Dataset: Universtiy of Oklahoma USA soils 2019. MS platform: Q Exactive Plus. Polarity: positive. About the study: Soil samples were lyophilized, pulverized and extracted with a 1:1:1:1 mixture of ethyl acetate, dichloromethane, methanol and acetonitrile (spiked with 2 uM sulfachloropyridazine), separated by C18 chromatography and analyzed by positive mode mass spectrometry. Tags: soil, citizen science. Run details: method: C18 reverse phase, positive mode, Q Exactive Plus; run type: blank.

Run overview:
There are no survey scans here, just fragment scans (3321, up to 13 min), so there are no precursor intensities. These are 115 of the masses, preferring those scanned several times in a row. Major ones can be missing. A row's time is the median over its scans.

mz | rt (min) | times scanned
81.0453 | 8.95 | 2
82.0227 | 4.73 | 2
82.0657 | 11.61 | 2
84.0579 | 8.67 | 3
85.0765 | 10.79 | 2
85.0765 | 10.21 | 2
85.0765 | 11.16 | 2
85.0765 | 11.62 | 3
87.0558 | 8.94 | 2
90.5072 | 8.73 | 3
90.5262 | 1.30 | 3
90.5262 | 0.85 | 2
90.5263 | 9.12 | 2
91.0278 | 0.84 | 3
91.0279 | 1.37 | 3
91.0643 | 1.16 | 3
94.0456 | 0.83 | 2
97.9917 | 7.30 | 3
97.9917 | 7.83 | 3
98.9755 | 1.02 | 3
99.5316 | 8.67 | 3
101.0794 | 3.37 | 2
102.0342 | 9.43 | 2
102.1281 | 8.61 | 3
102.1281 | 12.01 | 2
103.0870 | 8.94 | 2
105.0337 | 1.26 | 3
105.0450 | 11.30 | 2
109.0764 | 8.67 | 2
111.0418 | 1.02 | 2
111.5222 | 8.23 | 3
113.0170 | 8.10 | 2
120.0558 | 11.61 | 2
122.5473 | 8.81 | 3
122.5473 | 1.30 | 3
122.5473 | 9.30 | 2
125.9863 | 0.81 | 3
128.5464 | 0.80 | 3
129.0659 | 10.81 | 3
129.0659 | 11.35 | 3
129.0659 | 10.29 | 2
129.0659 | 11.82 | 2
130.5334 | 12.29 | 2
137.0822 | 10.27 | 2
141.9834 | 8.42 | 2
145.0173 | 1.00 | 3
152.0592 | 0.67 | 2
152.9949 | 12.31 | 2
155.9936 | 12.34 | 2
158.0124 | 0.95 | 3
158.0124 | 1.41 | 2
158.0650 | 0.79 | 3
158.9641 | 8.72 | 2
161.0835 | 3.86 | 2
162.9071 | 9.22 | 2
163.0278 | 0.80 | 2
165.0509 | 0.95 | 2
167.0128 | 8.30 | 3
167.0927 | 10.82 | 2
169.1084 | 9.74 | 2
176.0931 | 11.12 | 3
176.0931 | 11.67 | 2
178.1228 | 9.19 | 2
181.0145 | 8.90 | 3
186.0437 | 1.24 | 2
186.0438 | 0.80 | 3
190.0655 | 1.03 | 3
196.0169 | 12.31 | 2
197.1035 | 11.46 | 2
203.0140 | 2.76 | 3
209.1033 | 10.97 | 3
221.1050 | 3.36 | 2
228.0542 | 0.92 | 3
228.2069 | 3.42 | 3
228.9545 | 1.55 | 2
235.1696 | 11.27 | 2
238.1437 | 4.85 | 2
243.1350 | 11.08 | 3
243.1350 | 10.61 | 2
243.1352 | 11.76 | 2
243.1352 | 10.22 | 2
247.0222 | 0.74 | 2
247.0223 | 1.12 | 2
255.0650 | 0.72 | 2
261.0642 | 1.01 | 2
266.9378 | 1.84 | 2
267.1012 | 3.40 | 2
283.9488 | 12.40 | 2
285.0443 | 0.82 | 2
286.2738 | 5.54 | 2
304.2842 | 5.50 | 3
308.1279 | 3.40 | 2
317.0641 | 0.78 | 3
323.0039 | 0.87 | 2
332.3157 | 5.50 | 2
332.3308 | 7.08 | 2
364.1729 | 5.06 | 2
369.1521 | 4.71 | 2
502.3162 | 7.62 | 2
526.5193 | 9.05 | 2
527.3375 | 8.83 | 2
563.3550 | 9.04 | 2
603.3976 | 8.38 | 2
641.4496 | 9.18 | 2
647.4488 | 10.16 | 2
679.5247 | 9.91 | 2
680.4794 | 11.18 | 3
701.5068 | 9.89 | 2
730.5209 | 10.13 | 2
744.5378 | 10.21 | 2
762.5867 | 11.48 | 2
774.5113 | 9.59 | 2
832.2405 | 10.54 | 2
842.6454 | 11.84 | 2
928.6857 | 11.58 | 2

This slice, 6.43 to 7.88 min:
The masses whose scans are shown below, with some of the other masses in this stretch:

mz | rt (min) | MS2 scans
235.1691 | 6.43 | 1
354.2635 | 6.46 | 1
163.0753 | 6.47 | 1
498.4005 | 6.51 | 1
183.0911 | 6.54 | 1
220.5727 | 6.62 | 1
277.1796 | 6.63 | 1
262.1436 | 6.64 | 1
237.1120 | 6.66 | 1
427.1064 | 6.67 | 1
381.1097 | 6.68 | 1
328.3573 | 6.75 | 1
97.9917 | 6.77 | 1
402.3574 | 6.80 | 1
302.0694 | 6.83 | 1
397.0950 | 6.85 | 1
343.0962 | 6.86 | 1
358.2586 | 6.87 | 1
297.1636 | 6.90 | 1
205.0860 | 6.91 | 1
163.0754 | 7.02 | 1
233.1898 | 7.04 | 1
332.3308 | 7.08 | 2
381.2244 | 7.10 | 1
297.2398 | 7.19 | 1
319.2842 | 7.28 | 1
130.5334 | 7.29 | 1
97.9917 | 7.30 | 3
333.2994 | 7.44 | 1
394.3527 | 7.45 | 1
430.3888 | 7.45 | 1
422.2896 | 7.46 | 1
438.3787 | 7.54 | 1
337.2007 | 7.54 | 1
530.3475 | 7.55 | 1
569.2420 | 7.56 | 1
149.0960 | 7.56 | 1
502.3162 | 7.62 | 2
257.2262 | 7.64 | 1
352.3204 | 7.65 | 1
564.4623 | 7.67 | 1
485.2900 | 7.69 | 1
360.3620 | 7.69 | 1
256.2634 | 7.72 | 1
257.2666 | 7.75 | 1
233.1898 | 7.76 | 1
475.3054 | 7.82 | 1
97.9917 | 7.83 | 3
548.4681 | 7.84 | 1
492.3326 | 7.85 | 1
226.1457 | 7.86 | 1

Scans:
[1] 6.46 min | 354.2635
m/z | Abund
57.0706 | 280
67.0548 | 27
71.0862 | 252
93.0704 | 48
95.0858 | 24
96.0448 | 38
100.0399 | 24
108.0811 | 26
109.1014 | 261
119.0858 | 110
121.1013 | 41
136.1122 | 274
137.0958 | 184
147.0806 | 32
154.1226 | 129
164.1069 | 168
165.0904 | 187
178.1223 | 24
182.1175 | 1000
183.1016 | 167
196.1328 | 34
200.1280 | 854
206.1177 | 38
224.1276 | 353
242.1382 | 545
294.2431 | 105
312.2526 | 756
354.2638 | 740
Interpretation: Ion formula C20H36NO4+; adduct and structure open. Estimated probability 1.00.
Peak assignments:
354.2638 C20H36NO4+ precursor
312.2526 C18H34NO3+
294.2431 C18H32NO2+
242.1382 C12H20NO4+
224.1276 C12H18NO3+
200.1280 C10H18NO3+
183.1016 C10H15O3+
182.1175 C10H16NO2+
165.0904 C10H13O2+
164.1069 C10H14NO+
154.1226 C9H16NO+
137.0958 C9H13O+
136.1122 C9H14N+
121.1013 C9H13+
119.0858 C9H11+
109.1014 C8H13+
93.0704 C7H9+
71.0862 C5H11+
57.0706 C4H9+

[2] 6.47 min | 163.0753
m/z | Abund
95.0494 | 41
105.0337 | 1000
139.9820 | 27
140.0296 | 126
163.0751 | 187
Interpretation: Ion formula C10H11O2+; adduct and structure open. Estimated probability 0.94.
Structure candidates, most likely first:
3-hydroxypropyl benzoate, O=C(OCCCO)c1ccccc1 as [M+H-H2O]+ (0.05)
Benzoylacetone, CC(=O)CC(=O)c1ccccc1 as [M+H]+ (0.05)
Allyl benzoate, C=CCOC(=O)c1ccccc1 as [M+H]+ (0.04)
something else (0.86)
Peak assignments:
163.0751 C10H11O2+ precursor
105.0337 C7H5O+
95.0494 C6H7O+

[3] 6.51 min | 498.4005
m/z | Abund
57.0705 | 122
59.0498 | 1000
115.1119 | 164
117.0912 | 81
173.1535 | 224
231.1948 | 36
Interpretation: C25H56NO8+; most likely C25H52O8 as [M+NH4]+. No structure assigned. Estimated probability 0.96. Likely class: Organooxygen compounds.
Structure candidates for C25H52O8 [M+NH4]+, most likely first:
CCCCOCC(C)OCC(C)OCC(C)OCC(C)OCC(C)OCC(C)OCC(C)O (0.25)
CCCCOC(C)COC(C)COC(C)COC(C)COC(C)COC(C)COC(C)CO (0.07)
something else (0.68)
Peak assignments:
173.1535 C10H21O2+
117.0912 C6H13O2+
115.1119 C7H15O+
59.0498 C3H7O+
57.0705 C4H9+

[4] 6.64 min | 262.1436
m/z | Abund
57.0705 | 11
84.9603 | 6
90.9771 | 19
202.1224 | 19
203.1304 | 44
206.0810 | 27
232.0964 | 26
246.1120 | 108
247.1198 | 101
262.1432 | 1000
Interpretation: C15H20NO3+; most likely C15H19NO3 as [M+H]+. No structure assigned. Estimated probability 0.96. Likely class: Benzoxazoles.
Peak assignments:
262.1432 C15H20NO3+ precursor
247.1198 C14H17NO3+•
246.1120 C14H16NO3+
232.0964 C13H14NO3+
206.0810 C11H12NO3+
203.1304 C13H17NO+•
202.1224 C13H16NO+
57.0705 C4H9+

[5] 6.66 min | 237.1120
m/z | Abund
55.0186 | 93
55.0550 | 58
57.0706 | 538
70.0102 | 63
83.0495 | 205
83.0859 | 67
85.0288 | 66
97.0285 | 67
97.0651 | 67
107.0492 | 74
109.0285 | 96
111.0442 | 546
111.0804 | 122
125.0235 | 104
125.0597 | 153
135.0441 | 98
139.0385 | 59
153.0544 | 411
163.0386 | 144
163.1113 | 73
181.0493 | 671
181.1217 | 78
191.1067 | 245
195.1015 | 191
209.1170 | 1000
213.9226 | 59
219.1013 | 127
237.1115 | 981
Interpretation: Ion formula C13H17O4+; adduct and structure open. Estimated probability 0.99.
Peak assignments:
237.1115 C13H17O4+ precursor
219.1013 C13H15O3+
209.1170 C12H17O3+
195.1015 C11H15O3+
191.1067 C12H15O2+
181.1217 C11H17O2+
181.0493 C9H9O4+
163.1113 C11H15O+
163.0386 C9H7O3+
153.0544 C8H9O3+
139.0385 C7H7O3+
135.0441 C8H7O2+
125.0597 C7H9O2+
125.0235 C6H5O3+
111.0804 C7H11O+
111.0442 C6H7O2+
109.0285 C6H5O2+
107.0492 C7H7O+
97.0651 C6H9O+
97.0285 C5H5O2+
85.0288 C4H5O2+
83.0859 C6H11+
83.0495 C5H7O+
57.0706 C4H9+
55.0550 C4H7+
55.0186 C3H3O+

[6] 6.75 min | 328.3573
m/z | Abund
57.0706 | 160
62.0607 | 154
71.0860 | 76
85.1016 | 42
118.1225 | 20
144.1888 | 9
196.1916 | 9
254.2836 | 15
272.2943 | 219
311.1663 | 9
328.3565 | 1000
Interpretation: Ion formula C21H46NO+; adduct and structure open. Estimated probability 0.99. Likely class: Organonitrogen compounds.
Peak assignments:
328.3565 C21H46NO+ precursor
272.2943 C17H38NO+
254.2836 C17H36N+
118.1225 C6H16NO+
85.1016 C6H13+
71.0860 C5H11+
62.0607 C2H8NO+
57.0706 C4H9+

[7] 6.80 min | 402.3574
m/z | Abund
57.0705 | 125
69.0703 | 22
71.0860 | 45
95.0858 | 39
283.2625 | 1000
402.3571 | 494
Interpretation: Ion formula C23H48NO4+; adduct and structure open. Estimated probability 0.99.
Peak assignments:
402.3571 C23H48NO4+ precursor
283.2625 C18H35O2+
71.0860 C5H11+
57.0705 C4H9+

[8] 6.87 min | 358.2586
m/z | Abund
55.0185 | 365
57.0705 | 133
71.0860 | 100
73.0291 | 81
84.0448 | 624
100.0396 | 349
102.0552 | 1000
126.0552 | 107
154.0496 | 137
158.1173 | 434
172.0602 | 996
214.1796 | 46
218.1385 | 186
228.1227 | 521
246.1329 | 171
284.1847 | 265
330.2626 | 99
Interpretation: C19H36NO5+; most likely C19H35NO5 as [M+H]+. No structure assigned. Estimated probability 0.92. Likely class: Carboxylic acids and derivatives.
Peak assignments:
228.1227 C11H18NO4+
218.1385 C10H20NO4+
214.1796 C12H24NO2+
172.0602 C7H10NO4+
158.1173 C8H16NO2+
154.0496 C7H8NO3+
126.0552 C6H8NO2+
102.0552 C4H8NO2+
100.0396 C4H6NO2+
84.0448 C4H6NO+
73.0291 C3H5O2+
71.0860 C5H11+
57.0705 C4H9+
55.0185 C3H3O+

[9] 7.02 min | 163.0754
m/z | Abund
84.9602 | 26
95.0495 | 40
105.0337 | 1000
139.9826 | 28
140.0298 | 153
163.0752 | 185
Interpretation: Ion formula C10H11O2+; adduct and structure open. Estimated probability 0.94.
Peak assignments:
163.0752 C10H11O2+ precursor
105.0337 C7H5O+
95.0495 C6H7O+

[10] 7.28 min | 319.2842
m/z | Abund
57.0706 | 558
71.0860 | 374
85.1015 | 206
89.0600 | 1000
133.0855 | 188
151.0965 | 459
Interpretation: Putatively Triethylene Glycol Monododecyl Ether (C18H38O4, [M+H]+): CCCCCCCCCCCCOCCOCCOCCO The spectrum does not place double bonds or branches.
Peak assignments:
151.0965 C6H15O4+
85.1015 C6H13+
71.0860 C5H11+
57.0706 C4H9+

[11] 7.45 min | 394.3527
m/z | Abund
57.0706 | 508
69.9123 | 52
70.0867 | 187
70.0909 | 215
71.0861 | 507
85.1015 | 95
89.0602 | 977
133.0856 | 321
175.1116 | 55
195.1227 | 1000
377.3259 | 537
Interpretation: C21H48NO5+; most likely C21H44O5 as [M+NH4]+. No structure assigned. Estimated probability 0.96. Likely class: Organooxygen compounds.
Peak assignments:
377.3259 C21H45O5+
195.1227 C8H19O5+
85.1015 C6H13+
71.0861 C5H11+
57.0706 C4H9+

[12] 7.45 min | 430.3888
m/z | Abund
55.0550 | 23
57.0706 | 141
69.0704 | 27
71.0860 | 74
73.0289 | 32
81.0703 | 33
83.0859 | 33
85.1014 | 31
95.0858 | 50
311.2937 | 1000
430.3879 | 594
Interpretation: Ion formula C25H52NO4+; adduct and structure open. Estimated probability 0.93. Likely class: Fatty Acyls.
Peak assignments:
430.3879 C25H52NO4+ precursor
311.2937 C20H39O2+
95.0858 C7H11+
71.0860 C5H11+
57.0706 C4H9+

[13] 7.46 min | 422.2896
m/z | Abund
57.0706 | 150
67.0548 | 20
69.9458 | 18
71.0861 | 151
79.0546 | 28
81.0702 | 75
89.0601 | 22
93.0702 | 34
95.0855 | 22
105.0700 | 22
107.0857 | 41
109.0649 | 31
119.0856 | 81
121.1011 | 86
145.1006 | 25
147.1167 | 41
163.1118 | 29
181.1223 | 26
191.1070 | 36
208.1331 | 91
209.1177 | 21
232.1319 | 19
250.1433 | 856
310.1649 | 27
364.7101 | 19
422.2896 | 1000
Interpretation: Ion formula probably C24H40NO5+. Estimated probability 0.64.
Peak assignments:
422.2896 C24H40NO5+ precursor
250.1433 C14H20NO3+
208.1331 C12H18NO2+
191.1070 C12H15O2+
147.1167 C11H15+
121.1011 C9H13+
119.0856 C9H11+
107.0857 C8H11+
81.0702 C6H9+
71.0861 C5H11+
57.0706 C4H9+

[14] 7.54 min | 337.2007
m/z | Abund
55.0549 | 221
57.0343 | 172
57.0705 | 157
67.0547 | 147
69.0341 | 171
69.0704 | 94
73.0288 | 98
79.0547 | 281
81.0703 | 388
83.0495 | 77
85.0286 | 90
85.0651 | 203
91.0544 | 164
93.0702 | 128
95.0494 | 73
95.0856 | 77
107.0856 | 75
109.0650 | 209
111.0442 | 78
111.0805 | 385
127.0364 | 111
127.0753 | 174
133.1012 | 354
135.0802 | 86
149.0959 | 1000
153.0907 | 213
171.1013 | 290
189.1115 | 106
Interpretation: C19H29O5+; most likely C19H28O5 as [M+H]+. No structure assigned. Estimated probability 0.93.
Peak assignments:
189.1115 C9H17O4+
171.1013 C9H15O3+
153.0907 C9H13O2+
149.0959 C10H13O+
135.0802 C9H11O+
133.1012 C10H13+
127.0753 C7H11O2+
111.0805 C7H11O+
111.0442 C6H7O2+
109.0650 C7H9O+
107.0856 C8H11+
95.0856 C7H11+
95.0494 C6H7O+
93.0702 C7H9+
91.0544 C7H7+
85.0651 C5H9O+
85.0286 C4H5O2+
83.0495 C5H7O+
81.0703 C6H9+
79.0547 C6H7+
73.0288 C3H5O2+
69.0704 C5H9+
69.0341 C4H5O+
67.0547 C5H7+
57.0705 C4H9+
57.0343 C3H5O+
55.0549 C4H7+

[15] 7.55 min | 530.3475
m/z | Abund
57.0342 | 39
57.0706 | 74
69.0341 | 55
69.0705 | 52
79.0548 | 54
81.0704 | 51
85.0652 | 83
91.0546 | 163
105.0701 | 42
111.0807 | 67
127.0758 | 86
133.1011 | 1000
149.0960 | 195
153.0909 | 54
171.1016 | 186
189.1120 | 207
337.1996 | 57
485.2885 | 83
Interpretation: C31H48NO6+; most likely C31H44O6 as [M+NH4]+. No structure assigned. Estimated probability 0.90. Likely class: Benzene and substituted derivatives.
Peak assignments:
485.2885 C29H41O6+
189.1120 C9H17O4+
171.1016 C9H15O3+
153.0909 C9H13O2+
149.0960 C10H13O+
133.1011 C10H13+
127.0758 C7H11O2+
111.0807 C7H11O+
105.0701 C8H9+
91.0546 C7H7+
85.0652 C5H9O+
81.0704 C6H9+
79.0548 C6H7+
69.0705 C5H9+
69.0341 C4H5O+
57.0706 C4H9+

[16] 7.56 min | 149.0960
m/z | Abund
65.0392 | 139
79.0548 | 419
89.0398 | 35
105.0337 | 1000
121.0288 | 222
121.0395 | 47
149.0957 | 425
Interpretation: Ion formula C10H13O+; adduct and structure open. May be an in-source fragment. Estimated probability 1.00.
Peak assignments:
149.0957 C10H13O+ precursor
105.0337 C7H5O+
79.0548 C6H7+
65.0392 C5H5+

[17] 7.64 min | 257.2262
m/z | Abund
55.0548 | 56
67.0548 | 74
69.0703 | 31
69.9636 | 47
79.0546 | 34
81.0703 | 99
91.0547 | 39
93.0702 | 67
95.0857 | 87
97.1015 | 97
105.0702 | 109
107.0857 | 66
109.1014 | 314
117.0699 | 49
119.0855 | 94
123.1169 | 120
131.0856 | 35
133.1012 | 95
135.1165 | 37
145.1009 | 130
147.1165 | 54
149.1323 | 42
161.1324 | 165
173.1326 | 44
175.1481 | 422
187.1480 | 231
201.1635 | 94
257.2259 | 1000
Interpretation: Ion formula C19H29+; adduct and structure open. Estimated probability 1.00.
Peak assignments:
257.2259 C19H29+ precursor
201.1635 C15H21+
187.1480 C14H19+
175.1481 C13H19+
173.1326 C13H17+
161.1324 C12H17+
149.1323 C11H17+
147.1165 C11H15+
145.1009 C11H13+
135.1165 C10H15+
133.1012 C10H13+
131.0856 C10H11+
123.1169 C9H15+
119.0855 C9H11+
117.0699 C9H9+
109.1014 C8H13+
107.0857 C8H11+
105.0702 C8H9+
97.1015 C7H13+
95.0857 C7H11+
93.0702 C7H9+
91.0547 C7H7+
81.0703 C6H9+
79.0546 C6H7+
69.0703 C5H9+
67.0548 C5H7+
55.0548 C4H7+

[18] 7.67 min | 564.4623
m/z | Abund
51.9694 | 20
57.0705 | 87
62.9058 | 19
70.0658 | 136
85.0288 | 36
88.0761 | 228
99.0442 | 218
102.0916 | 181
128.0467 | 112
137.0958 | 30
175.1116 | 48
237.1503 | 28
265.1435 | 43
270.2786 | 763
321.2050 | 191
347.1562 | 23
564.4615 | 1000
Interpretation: Level 4: C34H62NO5+.
Peak assignments:
564.4615 C34H62NO5+ precursor
270.2786 C17H36NO+
265.1435 C15H21O4+
175.1116 C12H15O+
99.0442 C5H7O2+
85.0288 C4H5O2+
57.0705 C4H9+

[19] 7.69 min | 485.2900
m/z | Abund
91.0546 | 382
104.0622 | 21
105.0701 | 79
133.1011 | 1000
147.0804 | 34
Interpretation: C29H40O6, [M+H]+: C12OC(c3ccc(CCC)cc3)OC(CCC)C1OC(c1ccc(CCC)cc1)OC2C(O)CO or an isomer (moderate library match).
Peak assignments:
147.0804 C10H11O+
133.1011 C10H13+
105.0701 C8H9+
91.0546 C7H7+

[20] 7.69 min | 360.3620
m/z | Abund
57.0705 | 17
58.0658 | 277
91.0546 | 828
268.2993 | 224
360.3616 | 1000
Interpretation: [M]+ of C25H46N: Cetalkonium, CCCCCCCCCCCCCCCC[N+](C)(C)Cc1ccccc1, or an isomer much like it. Estimated probability 0.97.
Peak assignments:
360.3616 C25H46N+ precursor
268.2993 C18H38N+
91.0546 C7H7+
58.0658 C3H8N+

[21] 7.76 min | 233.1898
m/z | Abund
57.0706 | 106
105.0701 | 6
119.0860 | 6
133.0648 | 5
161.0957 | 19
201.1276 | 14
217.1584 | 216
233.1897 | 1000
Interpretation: Ion formula C16H25O+; adduct and structure open. Estimated probability 0.99.
Peak assignments:
233.1897 C16H25O+ precursor
217.1584 C15H21O+
161.0957 C11H13O+
57.0706 C4H9+

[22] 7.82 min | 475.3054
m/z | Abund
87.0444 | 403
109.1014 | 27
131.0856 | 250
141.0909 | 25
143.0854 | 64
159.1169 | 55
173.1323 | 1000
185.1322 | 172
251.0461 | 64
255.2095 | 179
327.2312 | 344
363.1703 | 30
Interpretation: C28H43O6+; most likely C28H42O6 as [M+H]+. No structure assigned. Estimated probability 0.96.
Structure candidates for C28H42O6 [M+H]+, most likely first:
CC(=O)OCCOCCOCCOC(=O)C1(C)CCCC2(C)c3ccc(C(C)C)cc3CCC12 (in silico) (0.21)
something else (0.79)
Peak assignments:
327.2312 C22H31O2+
185.1322 C14H17+
173.1323 C13H17+
159.1169 C12H15+
143.0854 C11H11+
131.0856 C10H11+
87.0444 C4H7O2+

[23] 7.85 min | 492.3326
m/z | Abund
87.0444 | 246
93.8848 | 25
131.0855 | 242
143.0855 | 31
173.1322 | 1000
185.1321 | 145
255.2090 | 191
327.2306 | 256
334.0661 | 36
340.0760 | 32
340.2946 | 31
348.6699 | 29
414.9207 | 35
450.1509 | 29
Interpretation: Comes out with scan 22, and together they fit one molecule, C28H42O6, as [M+H]+ there and [M+NH4]+ here. So this ion is probably C28H46NO6+.
Structure candidates for C28H42O6 [M+NH4]+, most likely first:
CC(=O)OCCOCCOCCOC(=O)C1(C)CCCC2(C)c3ccc(C(C)C)cc3CCC12 (in silico) (0.21)
something else (0.79)
Peak assignments:
185.1321 C14H17+
173.1322 C13H17+
131.0855 C10H11+
87.0444 C4H7O2+

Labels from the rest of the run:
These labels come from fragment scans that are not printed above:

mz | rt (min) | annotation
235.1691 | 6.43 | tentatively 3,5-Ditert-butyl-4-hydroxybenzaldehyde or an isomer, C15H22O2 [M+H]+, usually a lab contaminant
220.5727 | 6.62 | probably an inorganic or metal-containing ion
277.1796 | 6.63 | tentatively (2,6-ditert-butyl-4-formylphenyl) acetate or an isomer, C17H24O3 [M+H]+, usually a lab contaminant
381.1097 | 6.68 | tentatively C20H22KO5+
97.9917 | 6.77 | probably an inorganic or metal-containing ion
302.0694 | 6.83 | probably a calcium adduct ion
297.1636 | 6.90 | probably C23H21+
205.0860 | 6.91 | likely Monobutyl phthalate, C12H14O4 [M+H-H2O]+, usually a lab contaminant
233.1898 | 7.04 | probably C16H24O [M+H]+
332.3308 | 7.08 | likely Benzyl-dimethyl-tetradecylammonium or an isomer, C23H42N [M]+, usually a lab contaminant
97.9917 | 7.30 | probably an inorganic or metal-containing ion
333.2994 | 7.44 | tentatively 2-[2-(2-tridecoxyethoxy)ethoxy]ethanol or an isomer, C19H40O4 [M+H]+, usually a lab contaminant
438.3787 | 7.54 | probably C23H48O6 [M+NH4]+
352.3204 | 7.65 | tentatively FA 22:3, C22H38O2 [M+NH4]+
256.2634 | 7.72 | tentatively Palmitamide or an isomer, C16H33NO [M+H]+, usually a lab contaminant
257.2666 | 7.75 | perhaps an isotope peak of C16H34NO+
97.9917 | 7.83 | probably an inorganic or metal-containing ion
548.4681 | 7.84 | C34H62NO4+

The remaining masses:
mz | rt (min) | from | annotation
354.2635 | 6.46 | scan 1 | C20H36NO4+
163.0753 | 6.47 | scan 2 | C10H11O2+
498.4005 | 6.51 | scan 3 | probably C25H52O8 [M+NH4]+
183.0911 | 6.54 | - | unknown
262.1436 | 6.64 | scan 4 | probably C15H19NO3 [M+H]+
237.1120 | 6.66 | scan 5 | C13H17O4+
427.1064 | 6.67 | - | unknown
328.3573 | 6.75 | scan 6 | C21H46NO+
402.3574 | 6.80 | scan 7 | C23H48NO4+
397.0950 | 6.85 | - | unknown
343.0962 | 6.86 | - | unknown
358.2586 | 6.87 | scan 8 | probably C19H35NO5 [M+H]+
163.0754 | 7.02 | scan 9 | C10H11O2+
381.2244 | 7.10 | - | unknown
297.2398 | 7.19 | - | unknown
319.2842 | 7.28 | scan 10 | putatively Triethylene Glycol Monododecyl Ether or an isomer, C18H38O4 [M+H]+, usually a lab contaminant
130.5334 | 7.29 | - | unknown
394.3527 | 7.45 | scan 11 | probably C21H44O5 [M+NH4]+
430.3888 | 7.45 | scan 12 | C25H52NO4+
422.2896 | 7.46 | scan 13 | tentatively C24H40NO5+
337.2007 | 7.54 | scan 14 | probably C19H28O5 [M+H]+
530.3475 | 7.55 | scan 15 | probably C31H44O6 [M+NH4]+
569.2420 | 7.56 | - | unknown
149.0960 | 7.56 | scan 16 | C10H13O+
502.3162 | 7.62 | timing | probably [M+NH4]+ of the molecule that gives 485.2900 (C29H40O6)
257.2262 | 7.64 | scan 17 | C19H29+
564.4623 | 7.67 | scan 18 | C34H62NO5+
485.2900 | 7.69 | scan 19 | tentatively CCCc1ccc(C2OC(C(O)CO)C3OC(c4ccc(CCC)cc4)OC(CCC)C3O2)cc1 or an isomer, C29H40O6 [M+H]+
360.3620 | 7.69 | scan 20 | Cetalkonium or an isomer, C25H46N [M]+, usually a lab contaminant
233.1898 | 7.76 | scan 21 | C16H25O+
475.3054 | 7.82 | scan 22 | probably C28H42O6 [M+H]+
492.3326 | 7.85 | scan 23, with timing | probably [M+NH4]+ of the molecule that gives 475.3054 (C28H42O6)
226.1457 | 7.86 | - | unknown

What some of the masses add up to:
- At 7.69 min, 2 masses probably come from one molecule, tentatively CCCc1ccc(C2OC(C(O)CO)C3OC(c4ccc(CCC)cc4)OC(CCC)C3O2)cc1 or an isomer (C29H40O6): 485.2900 [M+H]+ and 502.3162 [M+NH4]+.
- At 7.82 min, 2 masses probably come from one molecule, C28H42O6: 475.3054 [M+H]+ and 492.3326 [M+NH4]+.